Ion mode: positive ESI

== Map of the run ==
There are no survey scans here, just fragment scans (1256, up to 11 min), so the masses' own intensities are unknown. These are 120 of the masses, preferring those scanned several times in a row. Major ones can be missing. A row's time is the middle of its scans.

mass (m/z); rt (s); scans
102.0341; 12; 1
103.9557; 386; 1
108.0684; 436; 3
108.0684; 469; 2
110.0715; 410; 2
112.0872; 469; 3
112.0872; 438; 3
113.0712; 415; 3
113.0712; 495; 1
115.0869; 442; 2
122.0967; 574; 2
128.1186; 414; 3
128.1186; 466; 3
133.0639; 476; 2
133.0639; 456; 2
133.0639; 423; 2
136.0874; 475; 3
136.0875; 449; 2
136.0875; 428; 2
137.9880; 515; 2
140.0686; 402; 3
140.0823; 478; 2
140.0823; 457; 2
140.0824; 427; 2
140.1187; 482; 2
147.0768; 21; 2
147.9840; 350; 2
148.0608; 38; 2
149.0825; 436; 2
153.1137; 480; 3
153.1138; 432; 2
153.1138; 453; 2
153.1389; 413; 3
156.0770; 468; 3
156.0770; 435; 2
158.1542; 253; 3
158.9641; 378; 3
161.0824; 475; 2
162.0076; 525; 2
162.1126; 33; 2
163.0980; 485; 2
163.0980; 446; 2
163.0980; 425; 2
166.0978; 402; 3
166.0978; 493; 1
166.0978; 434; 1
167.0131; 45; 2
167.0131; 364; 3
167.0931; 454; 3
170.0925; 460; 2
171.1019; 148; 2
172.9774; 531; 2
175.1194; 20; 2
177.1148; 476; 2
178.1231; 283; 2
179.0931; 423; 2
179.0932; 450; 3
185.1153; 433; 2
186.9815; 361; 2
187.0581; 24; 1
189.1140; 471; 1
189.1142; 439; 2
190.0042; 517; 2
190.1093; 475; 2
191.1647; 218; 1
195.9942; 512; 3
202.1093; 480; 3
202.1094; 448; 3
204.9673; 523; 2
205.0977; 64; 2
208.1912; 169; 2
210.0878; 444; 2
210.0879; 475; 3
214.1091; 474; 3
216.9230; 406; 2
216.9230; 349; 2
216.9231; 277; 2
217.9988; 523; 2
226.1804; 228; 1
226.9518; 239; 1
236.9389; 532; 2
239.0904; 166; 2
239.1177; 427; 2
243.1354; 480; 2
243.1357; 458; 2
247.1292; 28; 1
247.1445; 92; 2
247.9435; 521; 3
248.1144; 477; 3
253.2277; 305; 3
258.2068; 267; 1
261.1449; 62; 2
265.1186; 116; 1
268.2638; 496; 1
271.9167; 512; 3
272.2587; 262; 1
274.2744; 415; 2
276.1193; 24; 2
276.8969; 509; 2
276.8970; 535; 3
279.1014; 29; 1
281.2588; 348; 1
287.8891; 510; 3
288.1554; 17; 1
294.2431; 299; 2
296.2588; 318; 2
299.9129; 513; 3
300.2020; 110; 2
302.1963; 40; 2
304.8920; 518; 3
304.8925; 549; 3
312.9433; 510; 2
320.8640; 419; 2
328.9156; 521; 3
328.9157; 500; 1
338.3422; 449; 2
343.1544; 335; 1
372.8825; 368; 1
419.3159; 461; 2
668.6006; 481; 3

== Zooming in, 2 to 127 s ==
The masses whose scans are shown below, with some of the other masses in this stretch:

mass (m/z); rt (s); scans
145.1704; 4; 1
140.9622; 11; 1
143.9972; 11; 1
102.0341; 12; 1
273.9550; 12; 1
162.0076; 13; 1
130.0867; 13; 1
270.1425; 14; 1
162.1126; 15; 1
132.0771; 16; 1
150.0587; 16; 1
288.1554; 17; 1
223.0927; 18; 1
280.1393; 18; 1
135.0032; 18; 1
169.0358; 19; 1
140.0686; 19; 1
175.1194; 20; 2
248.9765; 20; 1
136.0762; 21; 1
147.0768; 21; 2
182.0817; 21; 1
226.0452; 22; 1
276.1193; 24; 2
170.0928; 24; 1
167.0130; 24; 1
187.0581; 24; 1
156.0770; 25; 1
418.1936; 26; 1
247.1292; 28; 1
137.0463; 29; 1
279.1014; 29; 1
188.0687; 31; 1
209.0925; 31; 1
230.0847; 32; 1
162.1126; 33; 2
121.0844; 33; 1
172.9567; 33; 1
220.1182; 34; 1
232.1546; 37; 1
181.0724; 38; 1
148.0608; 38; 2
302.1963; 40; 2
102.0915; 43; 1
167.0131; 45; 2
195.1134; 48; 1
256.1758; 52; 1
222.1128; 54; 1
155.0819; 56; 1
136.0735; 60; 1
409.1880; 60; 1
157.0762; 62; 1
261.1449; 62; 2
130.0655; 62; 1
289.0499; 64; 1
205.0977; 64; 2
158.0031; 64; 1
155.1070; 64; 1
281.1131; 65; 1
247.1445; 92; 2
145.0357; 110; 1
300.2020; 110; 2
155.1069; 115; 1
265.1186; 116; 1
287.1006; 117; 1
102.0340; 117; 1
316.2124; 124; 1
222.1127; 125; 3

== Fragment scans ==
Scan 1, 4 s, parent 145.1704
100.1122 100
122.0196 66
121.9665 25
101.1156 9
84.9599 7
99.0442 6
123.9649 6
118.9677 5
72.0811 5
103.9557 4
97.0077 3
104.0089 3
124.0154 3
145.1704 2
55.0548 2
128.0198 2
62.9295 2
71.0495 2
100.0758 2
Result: Likely formula C8H20N2 ([M+H]+, ion C8H21N2+). (p = 0.92). Likely class: Organonitrogen compounds.
Peak formulas, by exact mass:
  72.0811 C4H10N+ loss of C4H11N
  100.1122 C6H14N+ loss of C2H7N
  145.1704 C8H21N2+ precursor

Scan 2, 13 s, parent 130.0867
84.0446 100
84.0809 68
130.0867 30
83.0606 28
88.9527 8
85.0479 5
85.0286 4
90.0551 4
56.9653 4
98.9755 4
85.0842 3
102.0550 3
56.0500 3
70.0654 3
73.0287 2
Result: Likely formula C6H11NO2 ([M+H]+, ion C6H12NO2+). (p = 0.96).
Peak formulas, by exact mass:
  84.0446 C4H6NO+ loss of C2H6O
  84.0809 C5H10N+ loss of CH2O2
  85.0286 C4H5O2+ loss of C2H7N
  90.0551 C3H8NO2+ loss of C3H4
  130.0867 C6H12NO2+ precursor
Candidates for C6H11NO2 [M+H]+, with the chance of each:
  Pipecolic acid, O=C(O)C1CCCCN1, p=0.35
  2-(prop-1-en-2-ylamino)propanoic acid, C=C(C)NC(C)C(=O)O, p=0.07
  not listed, p=0.58

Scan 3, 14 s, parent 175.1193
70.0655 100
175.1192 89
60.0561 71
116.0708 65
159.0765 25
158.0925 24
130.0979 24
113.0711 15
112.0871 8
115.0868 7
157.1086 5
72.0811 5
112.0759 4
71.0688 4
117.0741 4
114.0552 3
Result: Arginine, C6H14N4O2, [M+H]+, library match (level 2). SMILES N=C(N)NCCCC(N)C(=O)O.
Peak formulas, by exact mass:
  70.0655 C4H8N+
  72.0811 C4H10N+
  112.0871 C5H10N3+ loss of CH5NO2
  113.0711 C5H9N2O+ loss of CH6N2O
  115.0868 C5H11N2O+ loss of CH4N2O
  116.0708 C5H10NO2+ (piece *CCCC(N)C(=O)O)
  130.0979 C5H12N3O+ loss of CH3NO
  157.1086 C6H13N4O+ loss of H2O
  158.0925 C6H12N3O2+ loss of NH3
  175.1192 C6H15N4O2+ precursor

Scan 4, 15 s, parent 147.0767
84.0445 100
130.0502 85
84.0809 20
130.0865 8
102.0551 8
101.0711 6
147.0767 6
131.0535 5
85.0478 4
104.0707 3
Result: Glutamine, C5H10N2O3, [M+H]+, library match (level 2). SMILES C(=O)(O)C(N)CCC(=N)O.
Peak formulas, by exact mass:
  84.0445 C4H6NO+ loss of CH5NO2
  101.0711 C4H9N2O+ loss of CH2O2
  102.0551 C4H8NO2+ loss of CH3NO
  130.0502 C5H8NO3+ loss of NH3
  147.0767 C5H11N2O3+ precursor

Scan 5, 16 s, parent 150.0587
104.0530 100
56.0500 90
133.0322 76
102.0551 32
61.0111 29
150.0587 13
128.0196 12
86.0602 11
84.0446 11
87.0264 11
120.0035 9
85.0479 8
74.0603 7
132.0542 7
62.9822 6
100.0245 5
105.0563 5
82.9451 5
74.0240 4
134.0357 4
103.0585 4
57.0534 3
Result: C5H11NO2S, seen as [M+H]+. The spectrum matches Methionine, CSCCC(N)C(=O)O (MSI level 2).
Peak formulas, by exact mass:
  56.0500 C3H6N+ loss of C2H6O2S
  61.0111 C2H5S+ loss of C3H7NO2
  74.0240 C2H4NO2+ loss of C3H8S
  74.0603 C3H8NO+ loss of C2H4OS
  84.0446 C4H6NO+
  87.0264 C4H7S+ loss of CH5NO2
  102.0551 C4H8NO2+ loss of CH4S
  104.0530 C4H10NS+ loss of CH2O2
  133.0322 C5H9O2S+ loss of NH3
  150.0587 C5H12NO2S+ precursor

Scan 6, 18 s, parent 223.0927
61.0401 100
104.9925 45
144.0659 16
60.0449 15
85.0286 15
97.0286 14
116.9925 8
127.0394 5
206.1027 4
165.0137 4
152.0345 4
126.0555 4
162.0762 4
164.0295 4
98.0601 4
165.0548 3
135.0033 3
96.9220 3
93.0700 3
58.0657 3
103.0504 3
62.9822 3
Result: Likely formula C7H14N2O6 ([M+H]+, ion C7H15N2O6+). (p = 1.00). Likely class: Organooxygen compounds.
Peak formulas, by exact mass:
  60.0449 C2H6NO+
  85.0286 C4H5O2+
  97.0286 C5H5O2+
  116.9925 C2HN2O4+
  127.0394 C6H7O3+
  144.0659 C6H10NO3+ loss of CH5NO3
Candidates for C7H14N2O6 [M+H]+, with the chance of each:
  NC(=O)NC1OC(CO)C(O)C(O)C1O, p=0.49
  not listed, p=0.51

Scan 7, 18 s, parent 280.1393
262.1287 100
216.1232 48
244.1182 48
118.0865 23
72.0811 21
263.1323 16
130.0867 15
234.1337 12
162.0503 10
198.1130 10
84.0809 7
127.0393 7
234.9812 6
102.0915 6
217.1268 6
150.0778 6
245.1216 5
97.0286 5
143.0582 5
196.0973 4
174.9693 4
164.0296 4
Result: Likely formula C11H21NO7 ([M+H]+, ion C11H22NO7+). (p = 0.99).
Peak formulas, by exact mass:
  72.0811 C4H10N+
  84.0809 C5H10N+
  97.0286 C5H5O2+
  102.0915 C5H12NO+
  118.0865 C5H12NO2+
  127.0393 C6H7O3+
  130.0867 C6H12NO2+
  196.0973 C10H14NO3+
  198.1130 C10H16NO3+
  216.1232 C10H18NO4+ loss of CH2O2 + H2O
  234.1337 C10H20NO5+ loss of CH2O2
  244.1182 C11H18NO5+ loss of 2 H2O
  262.1287 C11H20NO6+ loss of H2O
Candidates for C11H21NO7 [M+H]+, with the chance of each:
  N-(1-Deoxy-1-fructosyl)valine, CC(C)C(NCC1(O)OC(CO)C(O)C1O)C(=O)O, p=0.16
  CC(C)C(NCC(=O)C(O)C(O)C(O)CO)C(=O)O, p=0.08
  N-(1-deoxy-fructopyranos-1-yl)-valine betaine, CC(C)C(NCC1(O)OCC(O)C(O)C1O)C(=O)O, p=0.07
  not listed, p=0.69

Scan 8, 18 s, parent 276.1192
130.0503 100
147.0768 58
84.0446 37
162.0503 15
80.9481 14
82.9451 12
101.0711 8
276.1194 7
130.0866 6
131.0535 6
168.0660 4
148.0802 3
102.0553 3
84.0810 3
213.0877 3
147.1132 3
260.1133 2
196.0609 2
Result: The ion is C10H18N3O6+. (p = 1.00). Likely class: Carboxylic acids and derivatives.
Peak formulas, by exact mass:
  84.0446 C4H6NO+
  101.0711 C4H9N2O+
  130.0503 C5H8NO3+
  130.0866 C6H12NO2+
  147.0768 C5H11N2O3+
  162.0503 C4H8N3O4+
  276.1194 C10H18N3O6+ precursor

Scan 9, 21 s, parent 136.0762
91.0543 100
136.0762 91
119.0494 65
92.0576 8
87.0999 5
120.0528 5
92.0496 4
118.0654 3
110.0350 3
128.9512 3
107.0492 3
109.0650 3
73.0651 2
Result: The ion is C8H10NO+. May be an in-source fragment. (p = 1.00).
Peak formulas, by exact mass:
  91.0543 C7H7+ loss of CH3NO
  92.0496 C6H6N+ loss of C2H4O
  119.0494 C8H7O+ loss of NH3
  136.0762 C8H10NO+ precursor

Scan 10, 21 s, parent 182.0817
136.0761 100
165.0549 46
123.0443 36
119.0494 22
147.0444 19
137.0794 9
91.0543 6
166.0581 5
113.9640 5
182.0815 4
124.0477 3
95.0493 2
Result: [M+H]+, C9H11NO3, NC(Cc1ccc(O)cc1)C(=O)O, Tyrosine [level 2].
Peak formulas, by exact mass:
  91.0543 C7H7+ loss of C2H5NO3
  95.0493 C6H7O+ loss of C3H5NO2
  119.0494 C8H7O+ loss of CH5NO2
  123.0443 C7H7O2+ loss of C2H5NO
  136.0761 C8H10NO+ loss of CH2O2
  147.0444 C9H7O2+ loss of H2O + NH3
  165.0549 C9H9O3+ loss of NH3
  182.0815 C9H12NO3+ precursor

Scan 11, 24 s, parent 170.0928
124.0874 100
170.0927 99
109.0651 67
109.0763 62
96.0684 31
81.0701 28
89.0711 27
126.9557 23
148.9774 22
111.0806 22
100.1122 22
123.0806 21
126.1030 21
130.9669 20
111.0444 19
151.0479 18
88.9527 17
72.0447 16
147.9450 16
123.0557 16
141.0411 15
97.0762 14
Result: Likely formula C7H11N3O2 ([M+H]+, ion C7H12N3O2+). (p = 0.93).
Peak formulas, by exact mass:
  72.0447 C3H6NO+ loss of C4H6N2O
  81.0701 C6H9+ loss of CH3N3O2
  89.0711 C3H9N2O+ loss of C4H3NO
  97.0762 C5H9N2+ loss of C2H3NO2
  109.0763 C6H9N2+ loss of CH3NO2
  111.0444 C6H7O2+ loss of CH5N3
  123.0557 C6H7N2O+ loss of CH5NO
  124.0874 C6H10N3+ loss of CH2O2
  126.1030 C6H12N3+ loss of CO2
  170.0927 C7H12N3O2+ precursor

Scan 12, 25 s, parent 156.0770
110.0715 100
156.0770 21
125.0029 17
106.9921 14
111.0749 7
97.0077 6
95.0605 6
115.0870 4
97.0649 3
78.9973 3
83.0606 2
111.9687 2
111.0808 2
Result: Best structure, with high confidence: histidine, NC(Cc1c[nH]cn1)C(=O)O (C6H9N3O2, [M+H]+). (p = 0.94). Likely class: Carboxylic acids and derivatives.
Peak formulas, by exact mass:
  95.0605 C5H7N2+ loss of CH3NO2
  110.0715 C5H8N3+ histidine immonium
  156.0770 C6H10N3O2+ precursor
Candidates for C6H9N3O2 [M+H]+, with the chance of each:
  histidine, NC(Cc1c[nH]cn1)C(=O)O, p=0.94
  not listed, p=0.06

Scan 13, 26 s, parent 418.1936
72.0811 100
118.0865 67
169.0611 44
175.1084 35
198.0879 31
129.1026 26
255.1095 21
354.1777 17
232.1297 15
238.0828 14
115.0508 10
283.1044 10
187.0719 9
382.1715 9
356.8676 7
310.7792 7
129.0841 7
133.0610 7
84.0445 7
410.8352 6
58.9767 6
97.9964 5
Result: Likely formula C16H27N5O8 ([M+H]+, ion C16H28N5O8+). (p = 0.97).
Peak formulas, by exact mass:
  72.0811 C4H10N+
  84.0445 C4H6NO+
  115.0508 C4H7N2O2+
  118.0865 C5H12NO2+
  129.1026 C6H13N2O+
  133.0610 C4H9N2O3+
  169.0611 C7H9N2O3+
  175.1084 C7H15N2O3+
  187.0719 C7H11N2O4+
  198.0879 C8H12N3O3+
  232.1297 C9H18N3O4+
  238.0828 C10H12N3O4+
  255.1095 C10H15N4O4+
  283.1044 C11H15N4O5+
  354.1777 C15H24N5O5+ loss of CH2O2 + H2O
  382.1715 C16H24N5O6+ loss of 2 H2O
Candidates for C16H27N5O8 [M+H]+, with the chance of each:
  CC(C)C(NC(=O)CNC(=O)CNC(=O)CNC(=O)C(N)CCC(=O)O)C(=O)O (in silico), p=0.21
  not listed, p=0.79

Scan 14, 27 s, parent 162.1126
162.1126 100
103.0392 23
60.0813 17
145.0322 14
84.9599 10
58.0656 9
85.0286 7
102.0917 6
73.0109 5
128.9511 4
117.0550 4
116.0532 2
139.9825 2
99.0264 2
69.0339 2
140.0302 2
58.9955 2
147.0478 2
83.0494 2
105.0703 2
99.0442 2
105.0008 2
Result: The ion is C7H16NO3+. (p = 1.00). Likely class: Organonitrogen compounds.
Peak formulas, by exact mass:
  58.0656 C3H8N+
  60.0813 C3H10N+
  69.0339 C4H5O+
  83.0494 C5H7O+
  85.0286 C4H5O2+
  99.0442 C5H7O2+
  102.0917 C5H12NO+ loss of C2H4O2
  103.0392 C4H7O3+ loss of C3H9N
  117.0550 C5H9O3+ loss of C2H7N
  162.1126 C7H16NO3+ precursor

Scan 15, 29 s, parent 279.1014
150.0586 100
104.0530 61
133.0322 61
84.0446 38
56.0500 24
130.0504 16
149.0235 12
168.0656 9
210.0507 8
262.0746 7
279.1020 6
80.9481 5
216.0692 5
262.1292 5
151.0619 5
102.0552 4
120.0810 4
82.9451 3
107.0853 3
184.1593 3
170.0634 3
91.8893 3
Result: Neutral formula C10H18N2O5S ([M+H]+); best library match gamma-Glutamylmethionine, SMILES CSCCC(NC(=O)CCC(N)C(=O)O)C(=O)O.
Peak formulas, by exact mass:
  56.0500 C3H6N+
  84.0446 C4H6NO+
  102.0552 C4H8NO2+ (piece *CCC(N)C(=O)O)
  104.0530 C4H10NS+
  130.0504 C5H8NO3+ (piece *C(=O)CCC(N)C(=O)O)
  133.0322 C5H9O2S+ (piece *C(CCSC)C(=O)O)
  150.0586 C5H12NO2S+ (piece *NC(CCSC)C(=O)O)
  168.0656 C8H10NO3+
  170.0634 C8H12NOS+
  216.0692 C9H14NO3S+ loss of CH5NO2
  262.0746 C10H16NO5S+ loss of NH3
  279.1020 C10H19N2O5S+ precursor

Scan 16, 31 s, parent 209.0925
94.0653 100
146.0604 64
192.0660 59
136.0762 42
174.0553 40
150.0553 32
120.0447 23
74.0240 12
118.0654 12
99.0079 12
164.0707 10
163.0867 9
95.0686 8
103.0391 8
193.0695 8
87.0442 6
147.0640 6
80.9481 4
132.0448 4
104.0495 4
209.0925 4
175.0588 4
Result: C10H12N2O3, seen as [M+H]+. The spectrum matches Kynurenine, Nc1ccccc1C(=O)CC(N)C(=O)O (MSI level 2).
Peak formulas, by exact mass:
  74.0240 C2H4NO2+
  94.0653 C6H8N+ (piece *c1ccccc1N)
  99.0079 C4H3O3+
  104.0495 C7H6N+
  118.0654 C8H8N+ loss of C2H5NO3
  120.0447 C7H6NO+ (piece *C(=O)c1ccccc1N)
  132.0448 C8H6NO+ loss of C2H7NO2
  136.0762 C8H10NO+ (piece *CC(=O)c1ccccc1N)
  146.0604 C9H8NO+ loss of CH5NO2
  150.0553 C8H8NO2+ loss of C2H5NO
  163.0867 C9H11N2O+ loss of CH2O2
  164.0707 C9H10NO2+ loss of CH3NO
  174.0553 C10H8NO2+ loss of H2O + NH3
  192.0660 C10H10NO3+ loss of NH3
  209.0925 C10H13N2O3+ precursor

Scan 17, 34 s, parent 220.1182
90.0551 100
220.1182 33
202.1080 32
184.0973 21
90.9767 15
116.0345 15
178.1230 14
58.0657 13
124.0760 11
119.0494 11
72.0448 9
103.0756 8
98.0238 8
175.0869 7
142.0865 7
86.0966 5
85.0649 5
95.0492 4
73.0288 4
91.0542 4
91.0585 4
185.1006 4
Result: Formula C9H17NO5, ion [M+H]+. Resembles pantothenic acid (CC(C)(CO)C(O)C(=O)NCCC(=O)O) but not peak for peak; possibly an isomer.
Peak formulas, by exact mass:
  72.0448 C3H6NO+
  73.0288 C3H5O2+
  85.0649 C5H9O+
  86.0966 C5H12N+
  90.0551 C3H8NO2+
  95.0492 C6H7O+
  98.0238 C4H4NO2+
  103.0756 C5H11O2+
  116.0345 C4H6NO3+
  124.0760 C7H10NO+
  142.0865 C7H12NO2+ loss of C2H6O3
  184.0973 C9H14NO3+ loss of 2 H2O
  202.1080 C9H16NO4+ loss of H2O
  220.1182 C9H18NO5+ precursor

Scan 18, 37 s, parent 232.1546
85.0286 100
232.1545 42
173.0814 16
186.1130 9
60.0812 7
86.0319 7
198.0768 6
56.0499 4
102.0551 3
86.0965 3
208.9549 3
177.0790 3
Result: Lipid: CAR 4:0 (C11H21NO4, [M+H]+).
Peak formulas, by exact mass:
  60.0812 C3H10N+
  85.0286 C4H5O2+
  173.0814 C8H13O4+ loss of C3H9N
  186.1130 C9H16NO3+ loss of C2H6O
  232.1545 C11H22NO4+ precursor

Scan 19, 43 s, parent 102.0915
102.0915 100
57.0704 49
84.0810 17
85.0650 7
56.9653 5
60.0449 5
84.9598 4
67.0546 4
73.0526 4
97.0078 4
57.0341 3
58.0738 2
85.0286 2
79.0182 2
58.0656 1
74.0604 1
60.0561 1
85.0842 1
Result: The ion is C5H12NO+. May be an in-source fragment. (p = 1.00).
Peak formulas, by exact mass:
  57.0341 C3H5O+ loss of C2H7N
  57.0704 C4H9+ loss of CH3NO
  60.0449 C2H6NO+ loss of C3H6
  67.0546 C5H7+ loss of H2O + NH3
  84.0810 C5H10N+ loss of H2O
  85.0650 C5H9O+ loss of NH3
  102.0915 C5H12NO+ precursor

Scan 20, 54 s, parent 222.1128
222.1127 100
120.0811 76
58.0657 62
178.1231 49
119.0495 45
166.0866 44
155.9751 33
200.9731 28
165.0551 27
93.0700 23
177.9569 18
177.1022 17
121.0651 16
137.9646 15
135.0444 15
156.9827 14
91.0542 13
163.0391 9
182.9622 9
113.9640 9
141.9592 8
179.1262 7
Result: The ion is C12H16NO3+. (p = 1.00).
Peak formulas, by exact mass:
  58.0657 C3H8N+
  91.0542 C7H7+
  93.0700 C7H9+
  119.0495 C8H7O+
  120.0811 C8H10N+
  121.0651 C8H9O+
  135.0444 C8H7O2+ loss of C4H9NO
  163.0391 C9H7O3+ loss of C3H9N
  165.0551 C9H9O3+ loss of C3H7N
  166.0866 C9H12NO2+ loss of C3H4O
  178.1231 C11H16NO+ loss of CO2
  222.1127 C12H16NO3+ precursor

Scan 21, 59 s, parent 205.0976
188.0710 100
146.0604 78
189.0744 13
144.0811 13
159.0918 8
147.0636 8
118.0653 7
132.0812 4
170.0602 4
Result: Tryptophan, C11H12N2O2, [M+H]+, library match (level 2). SMILES NC(Cc1c[nH]c2ccccc12)C(=O)O The spectrum does not separate it from O=C(O)CNCc1c[nH]c2ccccc12.
Peak formulas, by exact mass:
  118.0653 C8H8N+ loss of C3H5NO2
  132.0812 C9H10N+ loss of C2H3NO2
  144.0811 C10H10N+ loss of CH3NO2
  146.0604 C9H8NO+ loss of C2H5NO
  159.0918 C10H11N2+ loss of CH2O2
  170.0602 C11H8NO+ loss of H2O + NH3
  188.0710 C11H10NO2+ loss of NH3

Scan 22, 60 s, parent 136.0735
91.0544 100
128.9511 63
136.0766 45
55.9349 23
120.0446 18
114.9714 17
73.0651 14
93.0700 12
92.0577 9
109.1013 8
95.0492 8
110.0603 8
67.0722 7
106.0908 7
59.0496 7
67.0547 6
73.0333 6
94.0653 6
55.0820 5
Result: The ion is C8H10NO+. (p = 0.92).
Peak formulas, by exact mass:
  59.0496 C3H7O+ loss of C5H3N
  67.0547 C5H7+ loss of C3H3NO
  91.0544 C7H7+ loss of CH3NO
  93.0700 C7H9+ loss of HNCO
  94.0653 C6H8N+ loss of C2H2O
  95.0492 C6H7O+ loss of C2H3N
  110.0603 C6H8NO+ loss of C2H2
  120.0446 C7H6NO+ loss of CH4
  136.0766 C8H10NO+ precursor

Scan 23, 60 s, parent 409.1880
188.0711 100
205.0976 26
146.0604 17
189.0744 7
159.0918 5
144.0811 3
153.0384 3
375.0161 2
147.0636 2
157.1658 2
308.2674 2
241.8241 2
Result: Appears at about the same time as scan 21, and together they fit one molecule, C11H12N2O2, as [M+H]+ there and [2M+H]+ here. That would make the ion C22H25N4O4+.
Peak formulas, by exact mass:
  146.0604 C9H8NO+
  159.0918 C10H11N2+
  188.0711 C11H10NO2+
  205.0976 C11H13N2O2+

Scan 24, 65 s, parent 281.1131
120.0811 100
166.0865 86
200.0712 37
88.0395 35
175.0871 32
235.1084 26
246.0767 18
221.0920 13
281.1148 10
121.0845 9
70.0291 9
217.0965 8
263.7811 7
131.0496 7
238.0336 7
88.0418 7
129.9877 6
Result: C13H16N2O5, seen as [M+H]+. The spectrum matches Asp-Phe, c1ccccc1CC(NC(=O)C(N)CC(=O)O)C(=O)O (MSI level 2).
Peak formulas, by exact mass:
  70.0291 C3H4NO+
  88.0395 C3H6NO2+
  120.0811 C8H10N+ phenylalanine immonium
  131.0496 C9H7O+
  166.0865 C9H12NO2+ (piece *NC(Cc1ccccc1)C(=O)O)
  175.0871 C10H11N2O+
  200.0712 C12H10NO2+
  221.0920 C11H13N2O3+ (piece *C(N)C(=O)NC(Cc1ccccc1)C(=O)O)
  235.1084 C12H15N2O3+ loss of CH2O2
  246.0767 C13H12NO4+ loss of H2O + NH3
  281.1148 C13H17N2O5+ precursor

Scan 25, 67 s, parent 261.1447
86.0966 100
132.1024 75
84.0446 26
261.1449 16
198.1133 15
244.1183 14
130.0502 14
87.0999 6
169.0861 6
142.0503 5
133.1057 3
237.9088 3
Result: [M+H]+, C11H20N2O5, CC(C)CC(NC(=O)CCC(N)C(=O)O)C(=O)O, gamma-Glutamylleucine [level 2] A positional isomer or stereoisomer could give the same spectrum.
Peak formulas, by exact mass:
  84.0446 C4H6NO+
  86.0966 C5H12N+
  130.0502 C5H8NO3+
  132.1024 C6H14NO2+
  142.0503 C6H8NO3+
  169.0861 C9H13O3+ loss of C2H8N2O2
  198.1133 C10H16NO3+ loss of CH5NO2
  244.1183 C11H18NO5+ loss of NH3
  261.1449 C11H21N2O5+ precursor

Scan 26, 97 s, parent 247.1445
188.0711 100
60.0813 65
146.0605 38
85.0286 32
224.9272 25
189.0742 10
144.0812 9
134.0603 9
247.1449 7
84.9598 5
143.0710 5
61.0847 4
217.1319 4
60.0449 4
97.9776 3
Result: Formula C14H18N2O2, ion [M+H]+. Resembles Hypaphorine (C[N+](C)(C)C(Cc1c[nH]c2ccccc12)C(=O)[O-]) but not peak for peak; possibly an isomer.
Peak formulas, by exact mass:
  60.0813 C3H10N+
  144.0812 C10H10N+
  146.0605 C9H8NO+
  188.0711 C11H10NO2+ loss of C3H9N
  247.1449 C14H19N2O2+ precursor

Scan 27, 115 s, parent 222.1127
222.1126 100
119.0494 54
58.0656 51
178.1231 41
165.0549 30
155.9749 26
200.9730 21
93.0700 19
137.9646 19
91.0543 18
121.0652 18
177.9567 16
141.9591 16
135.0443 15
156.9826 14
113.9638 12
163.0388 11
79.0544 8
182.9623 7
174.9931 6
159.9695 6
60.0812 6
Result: The ion is C12H16NO3+. (p = 1.00).
Peak formulas, by exact mass:
  58.0656 C3H8N+
  60.0812 C3H10N+
  79.0544 C6H7+
  91.0543 C7H7+
  93.0700 C7H9+
  119.0494 C8H7O+
  121.0652 C8H9O+
  135.0443 C8H7O2+ loss of C4H9NO
  163.0388 C9H7O3+ loss of C3H9N
  165.0549 C9H9O3+ loss of C3H7N
  178.1231 C11H16NO+ loss of CO2
  222.1126 C12H16NO3+ precursor

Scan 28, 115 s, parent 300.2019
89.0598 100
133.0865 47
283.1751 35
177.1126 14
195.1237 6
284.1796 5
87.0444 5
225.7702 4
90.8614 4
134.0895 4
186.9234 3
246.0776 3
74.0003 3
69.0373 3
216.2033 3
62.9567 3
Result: Best structure, with high confidence: Hexaethylene glycol, OCCOCCOCCOCCOCCOCCO (C12H26O7, [M+NH4]+). (p = 0.93).
Peak formulas, by exact mass:
  87.0444 C4H7O2+
  89.0598 C4H9O2+ (piece *CCOCCO)
  133.0865 C6H13O3+ (piece *CCOCCOCCO)
  195.1237 C8H19O5+ (piece *OCCOCCOCCOCCO)
  283.1751 C12H27O7+ loss of NH3
Candidates for C12H26O7 [M+NH4]+, with the chance of each:
  Hexaethylene glycol, OCCOCCOCCOCCOCCOCCO, p=0.93
  not listed, p=0.07

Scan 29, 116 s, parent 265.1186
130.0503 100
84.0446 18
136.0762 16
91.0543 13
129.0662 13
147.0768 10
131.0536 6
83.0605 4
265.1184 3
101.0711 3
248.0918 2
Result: Neutral formula C13H16N2O4 ([M+H]+); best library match Phenylacetylglutamine, SMILES NC(=O)CCC(NC(=O)Cc1ccccc1)C(=O)O.
Peak formulas, by exact mass:
  83.0605 C4H7N2+
  84.0446 C4H6NO+
  91.0543 C7H7+ benzyl/tropylium
  101.0711 C4H9N2O+
  129.0662 C5H9N2O2+
  130.0503 C5H8NO3+ (piece *C(CCC(N)=O)C(=O)O)
  136.0762 C8H10NO+ (piece *NC(=O)Cc1ccccc1)
  147.0768 C5H11N2O3+ (piece *NC(CCC(N)=O)C(=O)O)
  248.0918 C13H14NO4+ loss of NH3
  265.1184 C13H17N2O4+ precursor

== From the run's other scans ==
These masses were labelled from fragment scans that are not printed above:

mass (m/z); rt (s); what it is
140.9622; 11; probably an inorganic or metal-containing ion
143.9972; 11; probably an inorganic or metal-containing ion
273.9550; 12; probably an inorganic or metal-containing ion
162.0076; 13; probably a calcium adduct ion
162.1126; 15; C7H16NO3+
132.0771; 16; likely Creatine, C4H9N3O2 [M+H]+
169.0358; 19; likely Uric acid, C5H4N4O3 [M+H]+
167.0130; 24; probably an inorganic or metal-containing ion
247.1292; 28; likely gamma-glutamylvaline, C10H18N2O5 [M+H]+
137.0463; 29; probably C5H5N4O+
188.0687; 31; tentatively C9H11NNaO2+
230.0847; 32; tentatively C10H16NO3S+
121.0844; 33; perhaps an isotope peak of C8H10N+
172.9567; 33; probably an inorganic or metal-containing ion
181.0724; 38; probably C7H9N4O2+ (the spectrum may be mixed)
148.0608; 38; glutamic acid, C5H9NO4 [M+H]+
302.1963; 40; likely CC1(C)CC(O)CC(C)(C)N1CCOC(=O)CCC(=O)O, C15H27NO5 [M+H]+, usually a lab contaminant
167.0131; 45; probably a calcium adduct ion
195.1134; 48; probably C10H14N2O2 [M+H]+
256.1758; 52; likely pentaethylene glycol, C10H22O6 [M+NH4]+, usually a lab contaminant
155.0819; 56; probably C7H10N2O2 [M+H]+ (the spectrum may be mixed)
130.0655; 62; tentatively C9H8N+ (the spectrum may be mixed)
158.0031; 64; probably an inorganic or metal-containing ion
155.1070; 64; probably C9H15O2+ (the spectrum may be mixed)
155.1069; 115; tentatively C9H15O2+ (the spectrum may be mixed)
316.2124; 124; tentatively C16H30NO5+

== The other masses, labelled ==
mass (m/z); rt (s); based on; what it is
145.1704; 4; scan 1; probably C8H20N2 [M+H]+
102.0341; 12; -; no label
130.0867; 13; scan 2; probably C6H11NO2 [M+H]+
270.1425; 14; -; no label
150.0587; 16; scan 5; putatively Methionine, C5H11NO2S [M+H]+
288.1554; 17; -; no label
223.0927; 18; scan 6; probably C7H14N2O6 [M+H]+
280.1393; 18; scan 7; probably C11H21NO7 [M+H]+
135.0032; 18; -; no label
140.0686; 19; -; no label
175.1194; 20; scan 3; putatively Arginine, C6H14N4O2 [M+H]+
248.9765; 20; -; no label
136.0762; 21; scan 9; C8H10NO+
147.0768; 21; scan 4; putatively Glutamine, C5H10N2O3 [M+H]+
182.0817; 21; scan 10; putatively Tyrosine, C9H11NO3 [M+H]+
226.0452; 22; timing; probably [M+2Na-H]+ of the molecule that gives 182.0817 (putatively Tyrosine)
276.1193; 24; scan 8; C10H18N3O6+
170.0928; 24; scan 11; probably C7H11N3O2 [M+H]+
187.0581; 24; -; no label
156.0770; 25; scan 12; histidine, C6H9N3O2 [M+H]+
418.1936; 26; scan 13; probably C16H27N5O8 [M+H]+
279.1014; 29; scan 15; putatively gamma-Glutamylmethionine, C10H18N2O5S [M+H]+
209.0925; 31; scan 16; putatively Kynurenine, C10H12N2O3 [M+H]+
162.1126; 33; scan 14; C7H16NO3+
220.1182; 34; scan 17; tentatively pantothenic acid or an isomer, C9H17NO5 [M+H]+
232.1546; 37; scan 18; CAR 4:0, C11H21NO4 [M+H]+
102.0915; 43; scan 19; C5H12NO+
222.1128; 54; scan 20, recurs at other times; C12H16NO3+ (perhaps background, or a peak's tail)
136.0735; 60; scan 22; C8H10NO+
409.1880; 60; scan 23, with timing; probably [2M+H]+ of the molecule that gives 205.0977 (putatively Tryptophan or an isomer)
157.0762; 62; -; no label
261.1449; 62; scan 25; putatively gamma-Glutamylleucine or an isomer, C11H20N2O5 [M+H]+
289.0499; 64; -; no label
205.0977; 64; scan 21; putatively Tryptophan or an isomer, C11H12N2O2 [M+H]+
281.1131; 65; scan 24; putatively Asp-Phe, C13H16N2O5 [M+H]+
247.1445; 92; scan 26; tentatively Hypaphorine or an isomer, C14H18N2O2 [M+H]+
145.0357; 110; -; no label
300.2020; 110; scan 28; Hexaethylene glycol, C12H26O7 [M+NH4]+, usually a lab contaminant
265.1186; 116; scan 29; putatively Phenylacetylglutamine, C13H16N2O4 [M+H]+
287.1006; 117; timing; probably [M+Na]+ of the molecule that gives 265.1186 (putatively Phenylacetylglutamine)
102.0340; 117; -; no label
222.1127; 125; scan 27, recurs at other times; C12H16NO3+ (perhaps background, or a peak's tail)

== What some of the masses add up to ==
- At 21 s, 2 masses probably come from one molecule, putatively Tyrosine (C9H11NO3): 182.0817 [M+H]+ and 226.0452 [M+2Na-H]+.
- At 64 s, 2 masses probably come from one molecule, putatively Tryptophan or an isomer (C11H12N2O2): 205.0977 [M+H]+ and 409.1880 [2M+H]+.
- At 116 s, 2 masses probably come from one molecule, putatively Phenylacetylglutamine (C13H16N2O4): 265.1186 [M+H]+ and 287.1006 [M+Na]+.